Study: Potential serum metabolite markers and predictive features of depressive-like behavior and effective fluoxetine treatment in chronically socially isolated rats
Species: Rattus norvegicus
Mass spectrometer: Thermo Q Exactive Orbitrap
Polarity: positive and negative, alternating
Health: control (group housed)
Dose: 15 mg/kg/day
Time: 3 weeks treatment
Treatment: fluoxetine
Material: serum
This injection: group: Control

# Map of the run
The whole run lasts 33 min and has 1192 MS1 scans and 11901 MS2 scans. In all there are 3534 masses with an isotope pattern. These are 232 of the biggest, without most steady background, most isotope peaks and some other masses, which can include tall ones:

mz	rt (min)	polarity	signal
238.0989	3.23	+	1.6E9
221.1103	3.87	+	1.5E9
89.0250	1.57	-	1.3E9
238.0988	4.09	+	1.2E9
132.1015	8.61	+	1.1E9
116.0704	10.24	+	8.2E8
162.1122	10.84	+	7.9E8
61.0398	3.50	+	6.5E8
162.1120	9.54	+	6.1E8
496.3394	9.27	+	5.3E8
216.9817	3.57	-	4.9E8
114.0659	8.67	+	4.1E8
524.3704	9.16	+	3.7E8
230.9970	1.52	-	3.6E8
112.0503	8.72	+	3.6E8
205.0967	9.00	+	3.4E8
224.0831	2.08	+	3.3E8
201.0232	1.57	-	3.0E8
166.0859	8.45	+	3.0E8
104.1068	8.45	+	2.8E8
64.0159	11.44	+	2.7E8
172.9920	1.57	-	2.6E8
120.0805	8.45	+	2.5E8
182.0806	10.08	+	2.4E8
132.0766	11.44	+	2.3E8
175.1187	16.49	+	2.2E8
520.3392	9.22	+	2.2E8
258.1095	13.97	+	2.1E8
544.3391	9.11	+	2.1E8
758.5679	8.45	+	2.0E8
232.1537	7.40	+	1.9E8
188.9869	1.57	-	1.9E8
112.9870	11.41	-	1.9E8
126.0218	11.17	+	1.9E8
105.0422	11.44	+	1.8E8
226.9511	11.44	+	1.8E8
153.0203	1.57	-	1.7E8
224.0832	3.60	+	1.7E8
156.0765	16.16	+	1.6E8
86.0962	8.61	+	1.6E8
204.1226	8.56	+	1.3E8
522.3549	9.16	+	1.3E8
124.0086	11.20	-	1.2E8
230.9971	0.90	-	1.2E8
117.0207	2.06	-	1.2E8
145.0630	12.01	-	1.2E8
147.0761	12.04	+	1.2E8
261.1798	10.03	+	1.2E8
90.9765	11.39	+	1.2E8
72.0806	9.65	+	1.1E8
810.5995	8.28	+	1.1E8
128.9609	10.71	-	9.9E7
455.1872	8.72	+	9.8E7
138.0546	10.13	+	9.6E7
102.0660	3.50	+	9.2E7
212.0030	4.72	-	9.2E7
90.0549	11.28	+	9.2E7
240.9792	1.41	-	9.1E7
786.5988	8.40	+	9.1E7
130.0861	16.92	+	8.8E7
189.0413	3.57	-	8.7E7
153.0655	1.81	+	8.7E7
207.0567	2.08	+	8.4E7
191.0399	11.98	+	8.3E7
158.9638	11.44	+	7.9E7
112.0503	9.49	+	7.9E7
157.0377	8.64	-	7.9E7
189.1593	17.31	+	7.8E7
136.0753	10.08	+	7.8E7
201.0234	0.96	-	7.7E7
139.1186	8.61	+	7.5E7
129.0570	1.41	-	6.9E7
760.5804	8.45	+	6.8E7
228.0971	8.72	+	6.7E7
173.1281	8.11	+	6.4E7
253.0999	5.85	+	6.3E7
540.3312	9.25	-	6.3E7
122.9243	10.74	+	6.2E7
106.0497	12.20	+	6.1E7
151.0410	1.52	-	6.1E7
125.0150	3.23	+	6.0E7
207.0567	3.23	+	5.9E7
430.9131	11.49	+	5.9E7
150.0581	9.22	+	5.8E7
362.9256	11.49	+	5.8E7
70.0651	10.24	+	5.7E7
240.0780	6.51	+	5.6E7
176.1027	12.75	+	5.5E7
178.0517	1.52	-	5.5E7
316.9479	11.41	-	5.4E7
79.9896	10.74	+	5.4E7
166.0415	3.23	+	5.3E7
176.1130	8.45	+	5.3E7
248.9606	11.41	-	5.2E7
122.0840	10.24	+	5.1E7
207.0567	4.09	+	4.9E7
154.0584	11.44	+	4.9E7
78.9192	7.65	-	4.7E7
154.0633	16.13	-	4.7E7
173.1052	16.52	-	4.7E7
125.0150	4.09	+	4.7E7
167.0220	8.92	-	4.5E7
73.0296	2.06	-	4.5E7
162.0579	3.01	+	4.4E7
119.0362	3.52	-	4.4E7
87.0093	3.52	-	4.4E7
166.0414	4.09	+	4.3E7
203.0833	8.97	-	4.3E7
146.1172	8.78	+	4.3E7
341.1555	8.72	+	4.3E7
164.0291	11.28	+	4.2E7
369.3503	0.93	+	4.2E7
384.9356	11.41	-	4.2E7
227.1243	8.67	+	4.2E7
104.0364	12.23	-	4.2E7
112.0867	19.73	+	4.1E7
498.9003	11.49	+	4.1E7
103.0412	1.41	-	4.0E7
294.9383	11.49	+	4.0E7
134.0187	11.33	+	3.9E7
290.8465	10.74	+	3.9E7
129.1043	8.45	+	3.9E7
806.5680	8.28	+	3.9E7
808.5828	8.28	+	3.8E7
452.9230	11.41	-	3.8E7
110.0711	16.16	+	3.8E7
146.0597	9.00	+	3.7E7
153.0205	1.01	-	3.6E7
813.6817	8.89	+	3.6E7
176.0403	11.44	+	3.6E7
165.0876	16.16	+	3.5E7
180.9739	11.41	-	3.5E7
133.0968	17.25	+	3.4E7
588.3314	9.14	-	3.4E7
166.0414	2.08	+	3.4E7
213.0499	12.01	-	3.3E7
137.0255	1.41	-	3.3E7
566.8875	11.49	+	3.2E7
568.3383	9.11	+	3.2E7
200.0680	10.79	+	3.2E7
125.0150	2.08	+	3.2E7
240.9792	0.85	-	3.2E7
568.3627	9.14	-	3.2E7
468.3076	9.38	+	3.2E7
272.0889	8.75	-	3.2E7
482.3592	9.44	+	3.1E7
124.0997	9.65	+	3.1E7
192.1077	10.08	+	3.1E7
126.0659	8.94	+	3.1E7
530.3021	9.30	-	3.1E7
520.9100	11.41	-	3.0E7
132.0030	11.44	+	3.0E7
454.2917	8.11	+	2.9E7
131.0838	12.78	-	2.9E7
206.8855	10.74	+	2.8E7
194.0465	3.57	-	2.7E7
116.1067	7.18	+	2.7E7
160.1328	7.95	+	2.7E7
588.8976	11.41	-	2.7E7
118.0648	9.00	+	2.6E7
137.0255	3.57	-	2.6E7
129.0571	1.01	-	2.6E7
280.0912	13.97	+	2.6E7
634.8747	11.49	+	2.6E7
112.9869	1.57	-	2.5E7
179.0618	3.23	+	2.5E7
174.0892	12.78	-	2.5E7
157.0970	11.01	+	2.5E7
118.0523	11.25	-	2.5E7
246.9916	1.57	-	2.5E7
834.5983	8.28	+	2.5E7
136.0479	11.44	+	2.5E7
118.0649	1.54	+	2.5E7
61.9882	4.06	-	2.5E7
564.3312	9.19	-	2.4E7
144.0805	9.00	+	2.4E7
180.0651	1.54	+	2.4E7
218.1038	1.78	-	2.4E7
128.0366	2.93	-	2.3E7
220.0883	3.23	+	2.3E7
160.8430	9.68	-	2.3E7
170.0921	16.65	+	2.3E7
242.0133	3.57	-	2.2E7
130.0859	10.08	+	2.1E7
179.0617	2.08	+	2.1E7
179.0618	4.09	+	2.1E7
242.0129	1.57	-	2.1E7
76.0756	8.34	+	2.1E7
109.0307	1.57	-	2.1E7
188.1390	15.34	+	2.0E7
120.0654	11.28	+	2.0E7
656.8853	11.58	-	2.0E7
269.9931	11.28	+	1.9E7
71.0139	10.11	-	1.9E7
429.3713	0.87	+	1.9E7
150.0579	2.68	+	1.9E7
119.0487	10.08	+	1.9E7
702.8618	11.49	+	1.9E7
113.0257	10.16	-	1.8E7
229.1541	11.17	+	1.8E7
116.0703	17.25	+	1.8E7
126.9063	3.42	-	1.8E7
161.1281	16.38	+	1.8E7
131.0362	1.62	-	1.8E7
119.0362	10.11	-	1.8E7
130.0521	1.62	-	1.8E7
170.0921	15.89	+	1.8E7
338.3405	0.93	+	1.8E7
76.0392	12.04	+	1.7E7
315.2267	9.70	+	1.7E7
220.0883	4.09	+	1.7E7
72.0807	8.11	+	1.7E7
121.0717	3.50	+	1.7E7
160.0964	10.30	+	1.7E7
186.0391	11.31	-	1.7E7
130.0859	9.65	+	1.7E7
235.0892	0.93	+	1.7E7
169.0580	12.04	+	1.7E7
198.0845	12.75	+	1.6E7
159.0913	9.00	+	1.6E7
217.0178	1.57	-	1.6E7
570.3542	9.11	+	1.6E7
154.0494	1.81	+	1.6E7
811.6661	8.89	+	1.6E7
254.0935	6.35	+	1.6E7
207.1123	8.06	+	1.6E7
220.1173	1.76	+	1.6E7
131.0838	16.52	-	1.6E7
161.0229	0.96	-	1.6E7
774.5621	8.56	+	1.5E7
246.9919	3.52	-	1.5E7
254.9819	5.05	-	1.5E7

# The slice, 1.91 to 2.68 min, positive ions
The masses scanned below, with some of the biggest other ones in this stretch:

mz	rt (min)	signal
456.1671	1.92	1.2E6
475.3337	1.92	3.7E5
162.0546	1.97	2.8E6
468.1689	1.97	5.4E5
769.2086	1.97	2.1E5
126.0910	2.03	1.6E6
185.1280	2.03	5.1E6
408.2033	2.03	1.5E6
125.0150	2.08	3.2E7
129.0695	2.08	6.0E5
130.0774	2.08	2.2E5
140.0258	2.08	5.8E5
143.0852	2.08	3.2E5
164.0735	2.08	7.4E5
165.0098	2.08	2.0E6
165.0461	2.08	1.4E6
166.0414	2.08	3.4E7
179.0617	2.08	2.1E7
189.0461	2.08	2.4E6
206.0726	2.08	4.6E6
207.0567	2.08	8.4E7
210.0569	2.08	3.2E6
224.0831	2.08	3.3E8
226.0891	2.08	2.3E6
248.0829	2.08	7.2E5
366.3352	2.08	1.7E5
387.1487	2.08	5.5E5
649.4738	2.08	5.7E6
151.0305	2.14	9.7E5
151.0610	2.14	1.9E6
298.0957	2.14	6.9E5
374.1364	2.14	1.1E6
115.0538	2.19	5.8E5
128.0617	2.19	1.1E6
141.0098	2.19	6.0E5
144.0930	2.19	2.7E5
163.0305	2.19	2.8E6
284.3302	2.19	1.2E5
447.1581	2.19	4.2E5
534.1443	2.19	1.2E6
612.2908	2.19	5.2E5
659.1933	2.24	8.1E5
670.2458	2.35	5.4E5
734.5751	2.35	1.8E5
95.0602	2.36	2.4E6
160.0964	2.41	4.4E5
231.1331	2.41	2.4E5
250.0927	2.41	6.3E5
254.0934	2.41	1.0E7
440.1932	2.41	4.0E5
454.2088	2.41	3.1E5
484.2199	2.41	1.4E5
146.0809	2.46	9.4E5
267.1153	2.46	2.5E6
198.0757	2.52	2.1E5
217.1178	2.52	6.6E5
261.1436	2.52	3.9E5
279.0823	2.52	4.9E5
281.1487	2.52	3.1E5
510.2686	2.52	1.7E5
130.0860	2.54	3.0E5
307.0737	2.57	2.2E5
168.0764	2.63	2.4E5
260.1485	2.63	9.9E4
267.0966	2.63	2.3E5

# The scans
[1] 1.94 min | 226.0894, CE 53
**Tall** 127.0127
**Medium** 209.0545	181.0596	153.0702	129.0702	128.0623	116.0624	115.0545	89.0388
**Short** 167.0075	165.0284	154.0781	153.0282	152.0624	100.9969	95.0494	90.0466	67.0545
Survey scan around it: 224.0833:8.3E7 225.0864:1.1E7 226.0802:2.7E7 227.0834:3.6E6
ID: Unassigned. The spectrum may be mixed.

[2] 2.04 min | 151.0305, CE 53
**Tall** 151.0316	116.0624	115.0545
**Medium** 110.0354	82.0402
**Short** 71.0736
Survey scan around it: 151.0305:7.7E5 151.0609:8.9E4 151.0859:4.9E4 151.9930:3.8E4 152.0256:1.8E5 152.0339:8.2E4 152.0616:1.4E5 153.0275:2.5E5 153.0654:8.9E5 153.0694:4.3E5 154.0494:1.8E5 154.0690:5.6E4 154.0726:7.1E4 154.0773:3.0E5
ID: Tentative composition C9H8Cl+.
Fragment ions:
- m/z 151.0316 precursor
- m/z 116.0624 C9H8+•
- m/z 115.0545 C9H7+ (HCl lost)

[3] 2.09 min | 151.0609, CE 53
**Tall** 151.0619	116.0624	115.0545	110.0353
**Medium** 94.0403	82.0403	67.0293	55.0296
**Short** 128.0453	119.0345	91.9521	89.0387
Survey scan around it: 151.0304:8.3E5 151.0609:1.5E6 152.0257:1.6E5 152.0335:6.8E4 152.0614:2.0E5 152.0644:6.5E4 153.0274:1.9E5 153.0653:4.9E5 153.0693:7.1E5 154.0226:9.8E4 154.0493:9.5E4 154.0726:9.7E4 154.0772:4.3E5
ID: The ion is C6H7N4O+.
Fragment ions:
- m/z 151.0619 precursor
- m/z 110.0353 C4H4N3O+ (C2H3N lost)
- m/z 94.0403 C4H4N3+ (C2H3NO lost)
- m/z 82.0403 C3H4N3+ (C3H3NO lost)
- m/z 67.0293 C3H3N2+ (C3H4N2O lost)
- m/z 55.0296 C2H3N2+ (C4H4N2O lost)

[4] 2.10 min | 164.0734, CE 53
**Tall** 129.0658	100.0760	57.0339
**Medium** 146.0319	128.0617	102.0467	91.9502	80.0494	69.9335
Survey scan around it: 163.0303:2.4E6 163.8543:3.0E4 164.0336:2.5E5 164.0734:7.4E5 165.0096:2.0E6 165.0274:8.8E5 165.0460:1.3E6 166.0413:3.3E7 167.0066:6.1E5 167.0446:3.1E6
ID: The ion is C6H14NO2S+. This scan alone may not settle the call.
Fragment ions:
- m/z 100.0760 C5H10NO+ (CH4OS lost)
- m/z 80.0494 C5H6N+
- m/z 57.0339 C3H5O+

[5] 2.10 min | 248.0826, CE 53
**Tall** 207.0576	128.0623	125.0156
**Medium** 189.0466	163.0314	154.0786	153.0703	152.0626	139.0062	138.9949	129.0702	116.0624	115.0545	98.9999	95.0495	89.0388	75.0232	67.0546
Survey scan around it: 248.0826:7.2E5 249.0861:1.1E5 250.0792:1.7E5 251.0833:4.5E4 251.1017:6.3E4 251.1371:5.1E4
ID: The ion is C14H15ClNO+. Another ion of the same compound would help confirm this.
Fragment ions:
- m/z 207.0576 C12H12ClO+ (C2H3N lost)
- m/z 189.0466 C12H10Cl+ (C2H5NO lost)
- m/z 163.0314 C10H8Cl+ (C4H7NO lost)
- m/z 153.0703 C12H9+ (C2H6ClNO lost)
- m/z 152.0626 C12H8+•
- m/z 138.9949 C7H4ClO+
- m/z 129.0702 C10H9+
- m/z 128.0623 C10H8+•
- m/z 125.0156 C7H6Cl+
- m/z 115.0545 C9H7+
- m/z 98.9999 C5H4Cl+
- m/z 95.0495 C6H7O+
- m/z 89.0388 C7H5+
- m/z 67.0546 C5H7+

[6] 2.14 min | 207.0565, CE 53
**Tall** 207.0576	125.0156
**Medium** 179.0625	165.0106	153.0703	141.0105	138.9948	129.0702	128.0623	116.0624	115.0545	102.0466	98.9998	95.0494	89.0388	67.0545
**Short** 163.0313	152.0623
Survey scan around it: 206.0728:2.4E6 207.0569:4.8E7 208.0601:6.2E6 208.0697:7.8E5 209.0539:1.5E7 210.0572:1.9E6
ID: The ion is C12H12ClO+.
Fragment ions:
- m/z 207.0576 precursor
- m/z 179.0625 C11H12Cl+ (CO lost)
- m/z 165.0106 C9H6ClO+ (C3H6 lost)
- m/z 163.0313 C10H8Cl+ (C2H4O lost)
- m/z 153.0703 C12H9+
- m/z 141.0105 C7H6ClO+ (C5H6 lost)
- m/z 138.9948 C7H4ClO+ (C5H8 lost)
- m/z 129.0702 C10H9+ (C2H3ClO lost)
- m/z 128.0623 C10H8+•
- m/z 125.0156 C7H6Cl+ (C5H6O lost)
- m/z 116.0624 C9H8+•
- m/z 115.0545 C9H7+ (C3H5ClO lost)
- m/z 98.9998 C5H4Cl+
- m/z 95.0494 C6H7O+
- m/z 89.0388 C7H5+
- m/z 67.0545 C5H7+
Ranked candidates for C12H13ClO2 [M+H-H2O]+:
- 2-(2-chlorophenyl)-2-hydroxycyclohexan-1-one, O=C1CCCCC1(O)c1ccccc1Cl 15%
- other 85%

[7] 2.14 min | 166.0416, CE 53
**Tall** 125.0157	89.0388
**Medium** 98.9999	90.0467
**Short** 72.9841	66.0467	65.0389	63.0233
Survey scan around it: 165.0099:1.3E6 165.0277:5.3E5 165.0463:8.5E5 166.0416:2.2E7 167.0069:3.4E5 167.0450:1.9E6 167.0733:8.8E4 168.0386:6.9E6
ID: The ion is C9H9ClN+. Likely class: Benzene and substituted derivatives. Possibly formed in the source.
Fragment ions:
- m/z 125.0157 C7H6Cl+ (C2H3N lost)
- m/z 98.9999 C5H4Cl+ (C4H5N lost)
- m/z 90.0467 C7H6+•
- m/z 89.0388 C7H5+ (C2H4ClN lost)
- m/z 63.0233 C5H3+

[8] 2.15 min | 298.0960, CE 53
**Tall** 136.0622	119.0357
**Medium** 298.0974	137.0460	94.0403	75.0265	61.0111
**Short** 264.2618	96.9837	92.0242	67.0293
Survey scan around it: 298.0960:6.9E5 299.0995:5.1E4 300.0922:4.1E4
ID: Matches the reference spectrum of 5'-methylthioadenosine. Formula C11H15N5O3S, ion [M+H]+, structure n1cnc2c(ncn2C2OC(CSC)C(O)C2O)c1N.
Fragment ions:
- m/z 298.0974 precursor
- m/z 137.0460 C5H5N4O+
- m/z 136.0622 C5H6N5+ protonated adenine
- m/z 119.0357 C5H3N4+
- m/z 94.0403 C4H4N3+
- m/z 92.0242 C4H2N3+
- m/z 75.0265 C3H7S+
- m/z 67.0293 C3H3N2+
- m/z 61.0111 C2H5S+

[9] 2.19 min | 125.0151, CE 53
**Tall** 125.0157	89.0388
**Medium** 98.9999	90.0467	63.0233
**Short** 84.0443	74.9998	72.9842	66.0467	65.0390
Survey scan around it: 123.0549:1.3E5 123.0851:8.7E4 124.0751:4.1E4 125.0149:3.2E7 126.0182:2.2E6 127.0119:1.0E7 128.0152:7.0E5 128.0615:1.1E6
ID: Elutes with scan 6, whose fragments include this mass, so it may be a piece broken off in the ion source. From this scan alone: The ion is C7H6Cl+.
Fragment ions:
- m/z 125.0157 precursor
- m/z 98.9999 C5H4Cl+ (C2H2 lost)
- m/z 90.0467 C7H6+•
- m/z 89.0388 C7H5+ (HCl lost)
- m/z 74.9998 C3H4Cl+ (C4H2 lost)
- m/z 72.9842 C3H2Cl+ (C4H4 lost)
- m/z 65.0390 C5H5+ (C2HCl lost)
- m/z 63.0233 C5H3+ (C2H3Cl lost)

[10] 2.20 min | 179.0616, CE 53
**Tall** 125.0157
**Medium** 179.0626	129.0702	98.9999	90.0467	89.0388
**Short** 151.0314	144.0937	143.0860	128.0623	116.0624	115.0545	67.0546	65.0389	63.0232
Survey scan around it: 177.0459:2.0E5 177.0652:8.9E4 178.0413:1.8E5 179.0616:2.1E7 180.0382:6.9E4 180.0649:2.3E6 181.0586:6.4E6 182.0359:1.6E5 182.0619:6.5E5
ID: Comes out with scan 6, which has this ion among its fragments, so it may be a piece formed before the scan. Going by this scan only: The ion is C11H12Cl+.
Fragment ions:
- m/z 179.0626 precursor
- m/z 129.0702 C10H9+ (CH3Cl lost)
- m/z 125.0157 C7H6Cl+ (C4H6 lost)
- m/z 98.9999 C5H4Cl+ (C6H8 lost)
- m/z 89.0388 C7H5+ (C4H7Cl lost)

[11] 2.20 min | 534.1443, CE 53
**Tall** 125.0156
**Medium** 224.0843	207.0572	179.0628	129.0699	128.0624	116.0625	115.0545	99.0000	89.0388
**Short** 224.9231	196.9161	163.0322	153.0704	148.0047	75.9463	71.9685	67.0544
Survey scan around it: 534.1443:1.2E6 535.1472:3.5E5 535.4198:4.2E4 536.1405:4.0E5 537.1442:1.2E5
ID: Not annotated.

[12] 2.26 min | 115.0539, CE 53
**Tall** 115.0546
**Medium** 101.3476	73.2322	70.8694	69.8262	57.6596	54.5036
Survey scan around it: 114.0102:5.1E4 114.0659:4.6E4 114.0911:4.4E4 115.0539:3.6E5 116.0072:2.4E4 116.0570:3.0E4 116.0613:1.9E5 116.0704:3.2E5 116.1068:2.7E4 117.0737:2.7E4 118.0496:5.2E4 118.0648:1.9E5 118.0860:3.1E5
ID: The ion is C9H7+. This scan alone may not settle the call.

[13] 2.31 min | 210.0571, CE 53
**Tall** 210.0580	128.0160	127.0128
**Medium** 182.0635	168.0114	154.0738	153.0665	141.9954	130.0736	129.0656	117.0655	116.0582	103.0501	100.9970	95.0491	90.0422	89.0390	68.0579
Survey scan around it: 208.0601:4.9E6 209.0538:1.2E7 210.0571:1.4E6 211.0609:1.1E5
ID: Reads as iron adduct ion (FeC9H16NO+).

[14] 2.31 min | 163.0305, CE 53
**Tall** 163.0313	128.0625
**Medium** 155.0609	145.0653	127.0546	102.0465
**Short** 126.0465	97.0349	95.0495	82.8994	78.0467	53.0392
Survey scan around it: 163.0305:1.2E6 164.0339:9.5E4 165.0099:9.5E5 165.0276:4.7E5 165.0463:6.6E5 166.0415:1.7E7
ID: C10H8Cl+; most likely C10H7Cl as [M+H]+. No structure assigned.
Fragment ions:
- m/z 163.0313 precursor
- m/z 128.0625 C10H8+•
- m/z 127.0546 C10H7+ (HCl lost)

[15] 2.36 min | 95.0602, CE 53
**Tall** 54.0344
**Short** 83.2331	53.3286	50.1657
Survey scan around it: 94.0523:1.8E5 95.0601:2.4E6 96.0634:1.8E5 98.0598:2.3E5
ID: The ion is C5H7N2+. This scan alone may not settle the call.
Fragment ions:
- m/z 54.0344 C3H4N+ (C2H3N lost)

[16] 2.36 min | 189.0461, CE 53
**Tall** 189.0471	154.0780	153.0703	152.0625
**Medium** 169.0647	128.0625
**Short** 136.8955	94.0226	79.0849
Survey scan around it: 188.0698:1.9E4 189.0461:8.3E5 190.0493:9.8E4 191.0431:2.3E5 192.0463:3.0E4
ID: The ion is C12H10Cl+.
Fragment ions:
- m/z 189.0471 precursor
- m/z 154.0780 C12H10+•
- m/z 153.0703 C12H9+ (HCl lost)
- m/z 128.0625 C10H8+•
Ranked candidates:
- 1-(8-chloronaphthalen-1-yl)ethanol, CC(O)c1cccc2cccc(Cl)c12 as [M+H-H2O]+ 14%
- Clc1ccc(-c2ccccc2)cc1 as [M+H]+ 5%
- other 81%

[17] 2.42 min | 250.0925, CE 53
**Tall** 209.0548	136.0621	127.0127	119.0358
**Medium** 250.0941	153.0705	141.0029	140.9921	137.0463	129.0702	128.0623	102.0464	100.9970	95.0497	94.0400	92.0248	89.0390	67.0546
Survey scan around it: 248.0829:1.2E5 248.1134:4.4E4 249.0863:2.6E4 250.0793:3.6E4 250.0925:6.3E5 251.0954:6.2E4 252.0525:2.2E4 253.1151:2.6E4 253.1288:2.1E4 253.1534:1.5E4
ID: C10H12N5O3+; most likely C10H11N5O3 as [M+H]+. No structure assigned.
Fragment ions:
- m/z 250.0941 precursor
- m/z 209.0548 C7H7N5O3+•
- m/z 137.0463 C5H5N4O+
- m/z 136.0621 C5H6N5+
- m/z 119.0358 C5H3N4+
- m/z 95.0497 C6H7O+
- m/z 94.0400 C4H4N3+
- m/z 92.0248 C4H2N3+
- m/z 89.0390 C7H5+
- m/z 67.0546 C5H7+
Ranked candidates for C10H11N5O3 [M+H]+:
- Nc1ncnc2c1ncn2C1C=C(O)C(CO)O1 (in silico) 13%
- Nc1ncnc2c1ncn2C1OC(CO)C=C1O 11%
- Nc1ncnc2c1ncn2C1OC(CO)C2OC21 7%
- other 69%

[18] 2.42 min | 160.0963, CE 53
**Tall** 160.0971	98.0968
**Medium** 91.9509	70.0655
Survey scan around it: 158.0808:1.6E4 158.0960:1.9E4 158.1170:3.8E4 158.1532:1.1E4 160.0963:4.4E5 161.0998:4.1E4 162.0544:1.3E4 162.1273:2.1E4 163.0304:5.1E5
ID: The ion is C7H14NO3+.
Fragment ions:
- m/z 160.0971 precursor
- m/z 98.0968 C6H12N+ (CH2O3 lost)
- m/z 70.0655 C4H8N+ (C3H6O3 lost)

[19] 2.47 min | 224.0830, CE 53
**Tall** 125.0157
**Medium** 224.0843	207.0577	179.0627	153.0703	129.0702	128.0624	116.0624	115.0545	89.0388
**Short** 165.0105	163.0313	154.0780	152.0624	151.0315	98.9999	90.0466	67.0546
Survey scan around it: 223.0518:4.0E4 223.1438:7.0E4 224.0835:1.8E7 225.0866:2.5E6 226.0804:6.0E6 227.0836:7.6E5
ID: Formula C12H14ClNO, ion [M+H]+. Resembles Norketamine (NC1(c2ccccc2Cl)CCCCC1=O) but not peak for peak; possibly an isomer.
Fragment ions:
- m/z 224.0843 precursor
- m/z 207.0577 C12H12ClO+ (NH3 lost)
- m/z 179.0627 C11H12Cl+ (CH3NO lost)
- m/z 165.0105 C9H6ClO+ (C3H9N lost)
- m/z 163.0313 C10H8Cl+ (C2H7NO lost)
- m/z 151.0315 C9H8Cl+ (C3H7NO lost)
- m/z 129.0702 C10H9+ (C2H6ClNO lost)
- m/z 125.0157 C7H6Cl+ (C5H9NO lost)
- m/z 115.0545 C9H7+
- m/z 67.0546 C5H7+

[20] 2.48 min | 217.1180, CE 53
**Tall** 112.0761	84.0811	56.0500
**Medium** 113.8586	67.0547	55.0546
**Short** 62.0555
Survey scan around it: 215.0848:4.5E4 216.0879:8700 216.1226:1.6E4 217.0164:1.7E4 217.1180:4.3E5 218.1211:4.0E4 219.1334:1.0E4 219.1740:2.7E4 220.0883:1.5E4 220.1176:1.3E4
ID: C9H17N2O4+; most likely C9H16N2O4 as [M+H]+. No structure assigned.
Fragment ions:
- m/z 112.0761 C6H10NO+
- m/z 84.0811 C5H10N+
- m/z 67.0547 C5H7+
- m/z 56.0500 C3H6N+
- m/z 55.0546 C4H7+
Ranked candidates for C9H16N2O4 [M+H]+:
- 2-acetamido-6-formamidohexanoic acid, CC(=O)NC(CCCCNC=O)C(=O)O (in silico) 15%
- 2,5-Bis(acetylamino)pentanoic acid, CC(=O)NCCCC(NC(C)=O)C(=O)O 3%
- 6-acetamido-2-formamidohexanoic acid, CC(=O)NCCCCC(NC=O)C(=O)O 3%
- other 79%

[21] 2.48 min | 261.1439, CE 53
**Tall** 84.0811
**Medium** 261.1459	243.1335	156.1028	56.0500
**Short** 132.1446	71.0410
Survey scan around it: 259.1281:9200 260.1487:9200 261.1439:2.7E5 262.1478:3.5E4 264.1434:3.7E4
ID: The ion is C11H21N2O5+.
Fragment ions:
- m/z 261.1459 precursor
- m/z 156.1028 C8H14NO2+
- m/z 84.0811 C5H10N+
- m/z 56.0500 C3H6N+
Ranked candidates for C11H20N2O5 [M+H]+:
- CC(=O)NC(CCCCNC(C)C(=O)O)C(=O)O 12%
- other 88%

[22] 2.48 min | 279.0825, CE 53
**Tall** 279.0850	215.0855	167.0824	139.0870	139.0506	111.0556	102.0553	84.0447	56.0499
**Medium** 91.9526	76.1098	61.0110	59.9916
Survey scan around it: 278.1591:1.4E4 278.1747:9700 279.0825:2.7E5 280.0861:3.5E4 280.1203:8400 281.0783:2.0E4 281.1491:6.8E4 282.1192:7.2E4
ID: C10H19N2O3S2+ fits the precursor's mass; [M+H]+ of C10H18N2O3S2. Structure not assigned.
Fragment ions:
- m/z 279.0850 precursor
- m/z 215.0855 C9H15N2O2S+ (CH4OS lost)
- m/z 167.0824 C8H11N2O2+
- m/z 139.0870 C7H11N2O+
- m/z 139.0506 C6H7N2O2+
- m/z 111.0556 C5H7N2O+
- m/z 102.0553 C4H8NO2+
- m/z 84.0447 C4H6NO+
- m/z 61.0110 C2H5S+
- m/z 56.0499 C3H6N+

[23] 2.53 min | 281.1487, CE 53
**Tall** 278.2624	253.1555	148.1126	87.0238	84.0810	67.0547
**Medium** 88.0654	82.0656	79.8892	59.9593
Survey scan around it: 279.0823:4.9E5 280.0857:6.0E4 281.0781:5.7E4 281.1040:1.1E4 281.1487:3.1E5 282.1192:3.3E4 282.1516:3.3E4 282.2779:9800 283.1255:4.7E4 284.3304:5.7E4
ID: Losses from the precursor: CO to 253.1555. Ranked ion formulas (unconfirmed): C14H21N2O4+, score 0.71. If C14H21N2O4+: peaks explained: 253.1555 C13H21N2O3+, 148.1126 C10H14N+, 84.0810 C5H10N+, 82.0656 C5H8N+, 67.0547 C5H7+.

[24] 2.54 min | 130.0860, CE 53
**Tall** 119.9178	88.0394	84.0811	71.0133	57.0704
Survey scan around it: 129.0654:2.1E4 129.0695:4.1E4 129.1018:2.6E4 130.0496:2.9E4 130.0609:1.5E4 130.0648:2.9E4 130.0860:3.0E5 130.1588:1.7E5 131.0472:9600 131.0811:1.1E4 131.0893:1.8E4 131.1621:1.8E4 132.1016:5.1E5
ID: The ion is C6H12NO2+.
Fragment ions:
- m/z 88.0394 C3H6NO2+ (C3H6 lost)
- m/z 84.0811 C5H10N+ (CH2O2 lost)
- m/z 71.0133 C3H3O2+ (C3H9N lost)
- m/z 57.0704 C4H9+ (C2H3NO2 lost)

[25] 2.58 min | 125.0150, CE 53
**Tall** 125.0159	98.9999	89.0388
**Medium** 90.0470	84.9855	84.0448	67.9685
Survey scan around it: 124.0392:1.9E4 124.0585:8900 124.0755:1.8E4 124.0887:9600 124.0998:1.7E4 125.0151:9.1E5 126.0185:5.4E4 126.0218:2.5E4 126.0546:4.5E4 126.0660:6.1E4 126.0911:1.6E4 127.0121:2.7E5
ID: Appears at about the same time as scan 19, whose fragments include this mass, so it may be a piece formed before the scan. Without that clue: Tentative composition C7H6Cl+.
Fragment ions:
- m/z 125.0159 precursor
- m/z 98.9999 C5H4Cl+ (C2H2 lost)
- m/z 90.0470 C7H6+•
- m/z 89.0388 C7H5+ (HCl lost)
Ranked candidates:
- 1-chlorohept-1-en-3,5-diyne, CC#CC#CC=CCl as [M+H]+ 7%
- (2-chlorophenyl)methanol, OCc1ccccc1Cl as [M+H-H2O]+ 3%
- other 90%

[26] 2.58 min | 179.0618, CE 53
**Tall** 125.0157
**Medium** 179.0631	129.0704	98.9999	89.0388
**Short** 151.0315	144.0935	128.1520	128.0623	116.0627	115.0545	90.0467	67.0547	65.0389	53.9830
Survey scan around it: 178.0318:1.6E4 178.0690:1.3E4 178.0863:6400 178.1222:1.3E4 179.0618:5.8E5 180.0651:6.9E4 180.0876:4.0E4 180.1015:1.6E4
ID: This mass peaks at the same time as that of scan 6, which has this ion among its fragments, so it may be a piece broken off in the ion source. Without that clue: The ion is C11H12Cl+.
Fragment ions:
- m/z 179.0631 precursor
- m/z 129.0704 C10H9+ (CH3Cl lost)
- m/z 125.0157 C7H6Cl+ (C4H6 lost)
- m/z 98.9999 C5H4Cl+ (C6H8 lost)
- m/z 89.0388 C7H5+ (C4H7Cl lost)

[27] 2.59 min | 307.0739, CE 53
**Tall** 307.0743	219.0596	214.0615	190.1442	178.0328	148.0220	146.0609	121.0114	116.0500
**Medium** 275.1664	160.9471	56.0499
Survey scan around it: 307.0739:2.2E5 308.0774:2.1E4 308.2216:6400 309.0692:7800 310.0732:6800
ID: Tentative composition C14H15N2O4S+. This scan alone may not settle the call.
Fragment ions:
- m/z 307.0743 precursor
- m/z 219.0596 C11H11N2OS+ (C3H4O3 lost)
- m/z 178.0328 C9H8NOS+
- m/z 148.0220 C8H6NS+
- m/z 146.0609 C9H8NO+
- m/z 121.0114 C7H5S+
- m/z 116.0500 C8H6N+
- m/z 56.0499 C3H6N+

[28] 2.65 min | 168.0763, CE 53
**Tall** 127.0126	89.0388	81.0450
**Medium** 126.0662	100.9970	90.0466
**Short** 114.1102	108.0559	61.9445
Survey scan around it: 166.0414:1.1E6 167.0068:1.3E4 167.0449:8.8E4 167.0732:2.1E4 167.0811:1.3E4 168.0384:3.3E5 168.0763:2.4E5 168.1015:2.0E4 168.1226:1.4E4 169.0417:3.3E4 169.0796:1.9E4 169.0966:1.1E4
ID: Tentative composition C7H10N3O2+. Some main peaks are unassigned, so the spectrum may be mixed. The spectrum may be mixed.

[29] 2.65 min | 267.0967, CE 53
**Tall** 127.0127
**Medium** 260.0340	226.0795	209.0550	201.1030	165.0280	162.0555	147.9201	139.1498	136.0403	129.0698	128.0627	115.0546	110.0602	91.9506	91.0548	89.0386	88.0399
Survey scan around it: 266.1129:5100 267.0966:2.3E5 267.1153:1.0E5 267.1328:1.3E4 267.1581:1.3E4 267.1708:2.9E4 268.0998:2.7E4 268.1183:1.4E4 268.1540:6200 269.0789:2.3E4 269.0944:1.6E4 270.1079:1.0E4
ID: No confident match or formula.

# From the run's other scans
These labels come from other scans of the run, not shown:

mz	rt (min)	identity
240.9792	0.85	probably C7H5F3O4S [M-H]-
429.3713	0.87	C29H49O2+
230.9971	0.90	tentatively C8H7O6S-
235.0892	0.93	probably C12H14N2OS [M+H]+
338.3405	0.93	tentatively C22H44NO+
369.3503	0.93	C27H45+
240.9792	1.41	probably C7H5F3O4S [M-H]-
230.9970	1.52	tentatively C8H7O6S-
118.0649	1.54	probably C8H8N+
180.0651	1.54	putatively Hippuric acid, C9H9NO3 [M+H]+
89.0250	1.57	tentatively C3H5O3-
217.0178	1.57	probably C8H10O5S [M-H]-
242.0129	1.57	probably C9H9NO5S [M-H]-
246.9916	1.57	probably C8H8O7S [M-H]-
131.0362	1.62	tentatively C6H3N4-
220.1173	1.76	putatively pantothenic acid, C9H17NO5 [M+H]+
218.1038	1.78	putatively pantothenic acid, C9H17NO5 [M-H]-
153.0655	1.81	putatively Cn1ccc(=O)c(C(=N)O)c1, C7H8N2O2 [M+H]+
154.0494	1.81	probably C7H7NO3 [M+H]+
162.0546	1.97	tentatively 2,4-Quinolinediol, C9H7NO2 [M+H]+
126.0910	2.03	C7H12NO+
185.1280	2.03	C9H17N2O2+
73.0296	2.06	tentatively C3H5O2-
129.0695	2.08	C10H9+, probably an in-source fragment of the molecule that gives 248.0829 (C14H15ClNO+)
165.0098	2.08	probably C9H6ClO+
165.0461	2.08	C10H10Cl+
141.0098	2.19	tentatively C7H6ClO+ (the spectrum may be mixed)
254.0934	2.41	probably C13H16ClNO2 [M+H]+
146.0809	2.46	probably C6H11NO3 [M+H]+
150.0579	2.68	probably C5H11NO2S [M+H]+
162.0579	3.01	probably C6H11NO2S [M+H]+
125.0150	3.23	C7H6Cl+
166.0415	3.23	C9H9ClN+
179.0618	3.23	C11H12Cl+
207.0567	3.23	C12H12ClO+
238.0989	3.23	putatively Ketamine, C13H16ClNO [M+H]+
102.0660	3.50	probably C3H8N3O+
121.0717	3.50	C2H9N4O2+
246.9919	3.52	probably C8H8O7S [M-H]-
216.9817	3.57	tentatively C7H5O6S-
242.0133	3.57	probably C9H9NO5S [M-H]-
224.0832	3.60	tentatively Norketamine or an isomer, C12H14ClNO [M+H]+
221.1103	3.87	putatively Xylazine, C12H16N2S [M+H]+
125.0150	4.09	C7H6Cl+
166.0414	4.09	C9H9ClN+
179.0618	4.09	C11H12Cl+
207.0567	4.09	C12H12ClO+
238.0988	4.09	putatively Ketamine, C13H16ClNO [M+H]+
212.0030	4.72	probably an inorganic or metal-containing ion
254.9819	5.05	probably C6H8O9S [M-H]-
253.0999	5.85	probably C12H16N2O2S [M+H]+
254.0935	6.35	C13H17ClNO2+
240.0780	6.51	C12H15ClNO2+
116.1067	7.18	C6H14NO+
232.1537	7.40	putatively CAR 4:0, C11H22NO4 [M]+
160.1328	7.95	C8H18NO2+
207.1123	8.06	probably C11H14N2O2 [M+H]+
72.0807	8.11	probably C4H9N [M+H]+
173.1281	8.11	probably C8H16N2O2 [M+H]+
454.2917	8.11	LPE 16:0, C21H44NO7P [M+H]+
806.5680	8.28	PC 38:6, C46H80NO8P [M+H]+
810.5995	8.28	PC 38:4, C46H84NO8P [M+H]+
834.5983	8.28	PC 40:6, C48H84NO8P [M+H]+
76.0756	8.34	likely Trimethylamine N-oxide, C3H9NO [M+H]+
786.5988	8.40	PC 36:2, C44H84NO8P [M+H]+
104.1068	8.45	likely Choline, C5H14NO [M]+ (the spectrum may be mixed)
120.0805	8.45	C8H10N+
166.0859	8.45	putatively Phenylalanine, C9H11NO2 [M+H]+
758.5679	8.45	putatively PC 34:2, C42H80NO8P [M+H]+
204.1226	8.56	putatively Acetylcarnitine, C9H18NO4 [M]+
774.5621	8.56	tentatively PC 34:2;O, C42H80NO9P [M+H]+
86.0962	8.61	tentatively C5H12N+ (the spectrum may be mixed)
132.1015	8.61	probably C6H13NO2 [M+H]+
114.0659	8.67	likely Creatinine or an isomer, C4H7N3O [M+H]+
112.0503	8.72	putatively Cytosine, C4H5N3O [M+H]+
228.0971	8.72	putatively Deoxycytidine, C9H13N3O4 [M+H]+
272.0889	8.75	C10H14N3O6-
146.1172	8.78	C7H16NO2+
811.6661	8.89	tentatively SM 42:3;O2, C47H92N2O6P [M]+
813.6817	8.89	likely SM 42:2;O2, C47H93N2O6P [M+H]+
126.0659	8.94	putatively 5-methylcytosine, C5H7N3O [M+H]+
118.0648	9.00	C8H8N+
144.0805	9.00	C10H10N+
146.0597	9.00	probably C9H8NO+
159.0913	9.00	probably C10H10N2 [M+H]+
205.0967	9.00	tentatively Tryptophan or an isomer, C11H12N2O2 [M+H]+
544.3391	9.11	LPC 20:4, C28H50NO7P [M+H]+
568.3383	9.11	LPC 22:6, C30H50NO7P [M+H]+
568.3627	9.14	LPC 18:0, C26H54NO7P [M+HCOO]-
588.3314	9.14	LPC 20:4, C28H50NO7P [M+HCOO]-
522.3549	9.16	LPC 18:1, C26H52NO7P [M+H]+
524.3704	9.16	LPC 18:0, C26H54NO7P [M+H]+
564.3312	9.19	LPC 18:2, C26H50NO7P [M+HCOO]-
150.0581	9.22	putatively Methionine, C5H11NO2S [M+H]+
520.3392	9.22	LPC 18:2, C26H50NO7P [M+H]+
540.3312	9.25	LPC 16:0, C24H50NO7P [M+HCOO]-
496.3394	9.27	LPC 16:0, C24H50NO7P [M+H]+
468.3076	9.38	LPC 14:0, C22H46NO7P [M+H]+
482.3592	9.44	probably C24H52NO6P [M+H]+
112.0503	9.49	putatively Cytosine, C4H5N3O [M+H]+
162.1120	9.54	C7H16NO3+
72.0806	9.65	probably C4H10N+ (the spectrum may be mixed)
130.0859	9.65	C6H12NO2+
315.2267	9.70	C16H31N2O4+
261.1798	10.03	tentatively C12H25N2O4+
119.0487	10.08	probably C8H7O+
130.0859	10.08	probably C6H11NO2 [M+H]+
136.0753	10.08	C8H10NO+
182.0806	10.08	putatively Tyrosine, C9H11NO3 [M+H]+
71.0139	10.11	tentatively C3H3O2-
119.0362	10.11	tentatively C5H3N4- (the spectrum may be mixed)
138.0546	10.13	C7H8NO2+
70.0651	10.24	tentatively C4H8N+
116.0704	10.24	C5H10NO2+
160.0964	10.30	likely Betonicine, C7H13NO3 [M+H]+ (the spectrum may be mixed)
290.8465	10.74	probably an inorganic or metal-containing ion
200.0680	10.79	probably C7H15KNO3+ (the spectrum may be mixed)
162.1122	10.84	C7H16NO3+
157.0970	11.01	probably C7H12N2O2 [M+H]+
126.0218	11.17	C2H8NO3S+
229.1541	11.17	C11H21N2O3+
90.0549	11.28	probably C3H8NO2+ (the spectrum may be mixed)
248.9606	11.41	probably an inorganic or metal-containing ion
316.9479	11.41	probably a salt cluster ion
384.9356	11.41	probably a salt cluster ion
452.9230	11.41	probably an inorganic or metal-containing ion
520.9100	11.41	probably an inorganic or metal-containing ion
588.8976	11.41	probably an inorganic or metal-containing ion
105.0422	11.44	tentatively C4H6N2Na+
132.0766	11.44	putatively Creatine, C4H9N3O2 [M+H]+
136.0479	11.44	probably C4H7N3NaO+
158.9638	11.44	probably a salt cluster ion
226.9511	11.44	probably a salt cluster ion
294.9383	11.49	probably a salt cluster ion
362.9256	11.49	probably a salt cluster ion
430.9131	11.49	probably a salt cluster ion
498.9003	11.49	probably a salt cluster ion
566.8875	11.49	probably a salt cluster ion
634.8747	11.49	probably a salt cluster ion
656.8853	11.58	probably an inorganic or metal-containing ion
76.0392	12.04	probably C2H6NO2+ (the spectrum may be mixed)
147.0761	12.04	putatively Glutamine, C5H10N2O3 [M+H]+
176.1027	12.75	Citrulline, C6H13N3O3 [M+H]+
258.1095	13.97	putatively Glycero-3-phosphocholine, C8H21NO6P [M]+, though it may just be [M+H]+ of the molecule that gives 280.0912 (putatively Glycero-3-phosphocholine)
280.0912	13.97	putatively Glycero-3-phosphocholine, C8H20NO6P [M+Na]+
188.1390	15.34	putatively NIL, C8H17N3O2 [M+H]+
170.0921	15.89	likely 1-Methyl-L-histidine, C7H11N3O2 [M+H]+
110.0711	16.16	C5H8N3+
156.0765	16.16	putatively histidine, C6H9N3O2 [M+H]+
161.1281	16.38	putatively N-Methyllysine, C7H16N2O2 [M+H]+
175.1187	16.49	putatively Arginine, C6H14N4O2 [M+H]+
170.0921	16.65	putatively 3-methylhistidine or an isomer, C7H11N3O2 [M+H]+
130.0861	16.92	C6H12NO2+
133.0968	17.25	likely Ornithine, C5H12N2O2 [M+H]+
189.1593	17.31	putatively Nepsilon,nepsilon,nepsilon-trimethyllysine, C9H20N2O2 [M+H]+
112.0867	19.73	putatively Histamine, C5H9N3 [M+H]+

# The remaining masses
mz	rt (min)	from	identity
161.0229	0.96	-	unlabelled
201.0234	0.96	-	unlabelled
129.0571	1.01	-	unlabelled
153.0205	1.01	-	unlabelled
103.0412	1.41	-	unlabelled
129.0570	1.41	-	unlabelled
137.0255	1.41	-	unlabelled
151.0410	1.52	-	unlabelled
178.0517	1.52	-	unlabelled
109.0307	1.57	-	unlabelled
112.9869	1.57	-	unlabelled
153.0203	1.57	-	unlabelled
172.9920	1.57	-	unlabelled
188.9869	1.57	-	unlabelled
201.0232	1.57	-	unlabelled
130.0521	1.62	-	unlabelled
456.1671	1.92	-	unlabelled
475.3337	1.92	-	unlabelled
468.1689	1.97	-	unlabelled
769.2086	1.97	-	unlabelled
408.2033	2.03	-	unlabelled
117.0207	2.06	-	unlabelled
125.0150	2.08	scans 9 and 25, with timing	C7H6Cl+, probably an in-source fragment of the molecule that gives 224.0831 (tentatively Norketamine or an isomer)
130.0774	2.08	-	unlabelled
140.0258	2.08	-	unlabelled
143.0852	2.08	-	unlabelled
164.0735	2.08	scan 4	probably C6H14NO2S+
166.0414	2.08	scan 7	C9H9ClN+
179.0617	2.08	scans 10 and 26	C11H12Cl+
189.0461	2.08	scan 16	C12H10Cl+
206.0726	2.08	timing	probably [M+H-H2O]+ of the molecule that gives 224.0831 (tentatively Norketamine or an isomer)
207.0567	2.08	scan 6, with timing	probably [M+H-NH3]+ of the molecule that gives 224.0831 (tentatively Norketamine or an isomer)
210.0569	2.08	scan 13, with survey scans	probably an isotope peak of 207.0567
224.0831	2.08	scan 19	tentatively Norketamine or an isomer, C12H14ClNO [M+H]+
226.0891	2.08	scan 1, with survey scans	probably an isotope peak of 224.0831
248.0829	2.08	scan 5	probably C14H15ClNO+
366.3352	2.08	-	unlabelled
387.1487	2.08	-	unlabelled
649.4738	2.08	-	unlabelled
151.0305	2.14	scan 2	tentatively C9H8Cl+
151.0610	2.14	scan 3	C6H7N4O+
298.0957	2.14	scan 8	putatively 5'-methylthioadenosine, C11H15N5O3S [M+H]+
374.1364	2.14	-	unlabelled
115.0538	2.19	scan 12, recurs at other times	probably C9H7+ (perhaps background, or a peak's tail)
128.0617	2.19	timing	probably an in-source fragment of the molecule that gives 163.0305 (C10H7Cl)
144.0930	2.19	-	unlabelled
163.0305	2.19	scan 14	probably C10H7Cl [M+H]+
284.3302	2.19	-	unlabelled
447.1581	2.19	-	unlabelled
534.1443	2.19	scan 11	unlabelled
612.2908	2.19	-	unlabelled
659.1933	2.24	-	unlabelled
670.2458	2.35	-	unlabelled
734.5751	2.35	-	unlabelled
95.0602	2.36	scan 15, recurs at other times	probably C5H7N2+ (perhaps background, or a peak's tail)
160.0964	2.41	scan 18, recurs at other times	C7H14NO3+ (perhaps background, or a peak's tail)
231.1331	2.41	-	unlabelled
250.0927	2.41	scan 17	probably C10H11N5O3 [M+H]+
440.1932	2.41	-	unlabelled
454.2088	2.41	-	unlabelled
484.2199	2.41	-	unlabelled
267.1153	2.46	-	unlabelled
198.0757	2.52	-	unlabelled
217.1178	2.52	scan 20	probably C9H16N2O4 [M+H]+
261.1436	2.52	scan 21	C11H21N2O5+
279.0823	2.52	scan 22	probably C10H18N2O3S2 [M+H]+
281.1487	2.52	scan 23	unlabelled
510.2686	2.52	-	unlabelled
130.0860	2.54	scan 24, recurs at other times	C6H12NO2+ (perhaps background, or a peak's tail)
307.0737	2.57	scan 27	tentatively C14H15N2O4S+
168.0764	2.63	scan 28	tentatively C7H10N3O2+ (the spectrum may be mixed)
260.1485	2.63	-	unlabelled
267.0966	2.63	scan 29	unlabelled
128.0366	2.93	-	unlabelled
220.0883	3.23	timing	probably [M+H-H2O]+ of the molecule that gives 238.0989 (putatively Ketamine)
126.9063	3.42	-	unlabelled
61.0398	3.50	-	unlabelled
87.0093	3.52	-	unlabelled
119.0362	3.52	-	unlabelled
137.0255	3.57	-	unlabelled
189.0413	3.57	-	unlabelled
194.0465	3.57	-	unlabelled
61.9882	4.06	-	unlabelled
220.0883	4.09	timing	probably [M+H-H2O]+ of the molecule that gives 238.0988 (putatively Ketamine)
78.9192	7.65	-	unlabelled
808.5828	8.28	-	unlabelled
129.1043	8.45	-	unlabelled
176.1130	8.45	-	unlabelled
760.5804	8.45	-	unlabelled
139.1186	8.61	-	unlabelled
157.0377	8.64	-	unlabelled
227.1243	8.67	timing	probably [2M+H]+ of the molecule that gives 114.0659 (likely Creatinine or an isomer)
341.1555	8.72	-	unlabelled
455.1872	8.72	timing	probably [2M+H]+ of the molecule that gives 228.0971 (putatively Deoxycytidine)
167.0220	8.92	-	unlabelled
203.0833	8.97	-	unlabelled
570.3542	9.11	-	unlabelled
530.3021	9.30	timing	probably [M+Cl]- of the molecule that gives 540.3312 (LPC 16:0)
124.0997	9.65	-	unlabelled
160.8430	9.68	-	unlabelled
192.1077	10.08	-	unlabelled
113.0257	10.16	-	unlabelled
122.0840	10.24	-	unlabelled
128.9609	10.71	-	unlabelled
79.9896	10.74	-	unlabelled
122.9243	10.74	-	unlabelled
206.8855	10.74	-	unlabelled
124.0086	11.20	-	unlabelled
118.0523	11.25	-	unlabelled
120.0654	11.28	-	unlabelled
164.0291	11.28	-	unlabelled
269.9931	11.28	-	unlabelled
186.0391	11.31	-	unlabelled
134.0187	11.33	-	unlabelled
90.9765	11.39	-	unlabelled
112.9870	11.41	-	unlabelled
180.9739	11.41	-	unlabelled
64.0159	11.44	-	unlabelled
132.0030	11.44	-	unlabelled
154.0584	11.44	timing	probably [M+Na]+ of the molecule that gives 132.0766 (putatively Creatine)
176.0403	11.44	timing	probably [M+2Na-H]+ of the molecule that gives 132.0766 (putatively Creatine)
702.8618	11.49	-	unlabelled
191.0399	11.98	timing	probably [M+2Na-H]+ of the molecule that gives 147.0761 (putatively Glutamine)
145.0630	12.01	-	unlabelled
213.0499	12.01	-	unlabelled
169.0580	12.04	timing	probably [M+Na]+ of the molecule that gives 147.0761 (putatively Glutamine)
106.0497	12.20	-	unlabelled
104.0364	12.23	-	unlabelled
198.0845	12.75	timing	probably [M+Na]+ of the molecule that gives 176.1027 (Citrulline)
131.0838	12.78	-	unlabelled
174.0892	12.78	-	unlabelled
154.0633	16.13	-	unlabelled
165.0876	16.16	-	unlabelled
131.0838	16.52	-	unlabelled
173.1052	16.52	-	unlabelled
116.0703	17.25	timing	probably [M+H-NH3]+ of the molecule that gives 133.0968 (likely Ornithine)

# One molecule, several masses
- At 2.08 min, 4 masses probably come from one molecule, tentatively Norketamine or an isomer (C12H14ClNO): 224.0831 [M+H]+, 206.0726 [M+H-H2O]+, 207.0567 [M+H-NH3]+ and 125.0150 fragment.
- At 2.19 min, 2 masses probably come from one molecule, C10H7Cl: 163.0305 [M+H]+ and 128.0617 fragment.
- At 3.23 min, 2 masses probably come from one molecule, putatively Ketamine (C13H16ClNO): 238.0989 [M+H]+ and 220.0883 [M+H-H2O]+.
- At 4.09 min, 2 masses probably come from one molecule, putatively Ketamine (C13H16ClNO): 238.0988 [M+H]+ and 220.0883 [M+H-H2O]+.
- At 8.67 min, 2 masses probably come from one molecule, likely Creatinine or an isomer (C4H7N3O): 114.0659 [M+H]+ and 227.1243 [2M+H]+.
- At 8.72 min, 2 masses probably come from one molecule, putatively Deoxycytidine (C9H13N3O4): 228.0971 [M+H]+ and 455.1872 [2M+H]+.
- At 9.25 min, 2 masses probably come from one molecule, LPC 16:0 (C24H50NO7P): 540.3312 [M+HCOO]- and 530.3021 [M+Cl]-.
- At 11.44 min, 3 masses probably come from one molecule, putatively Creatine (C4H9N3O2): 132.0766 [M+H]+, 154.0584 [M+Na]+ and 176.0403 [M+2Na-H]+.
- At 12.04 min, 3 masses probably come from one molecule, putatively Glutamine (C5H10N2O3): 147.0761 [M+H]+, 169.0580 [M+Na]+ and 191.0399 [M+2Na-H]+.
- At 12.75 min, 2 masses probably come from one molecule, Citrulline (C6H13N3O3): 176.1027 [M+H]+ and 198.0845 [M+Na]+.
- At 17.25 min, 2 masses probably come from one molecule, likely Ornithine (C5H12N2O2): 133.0968 [M+H]+ and 116.0703 [M+H-NH3]+.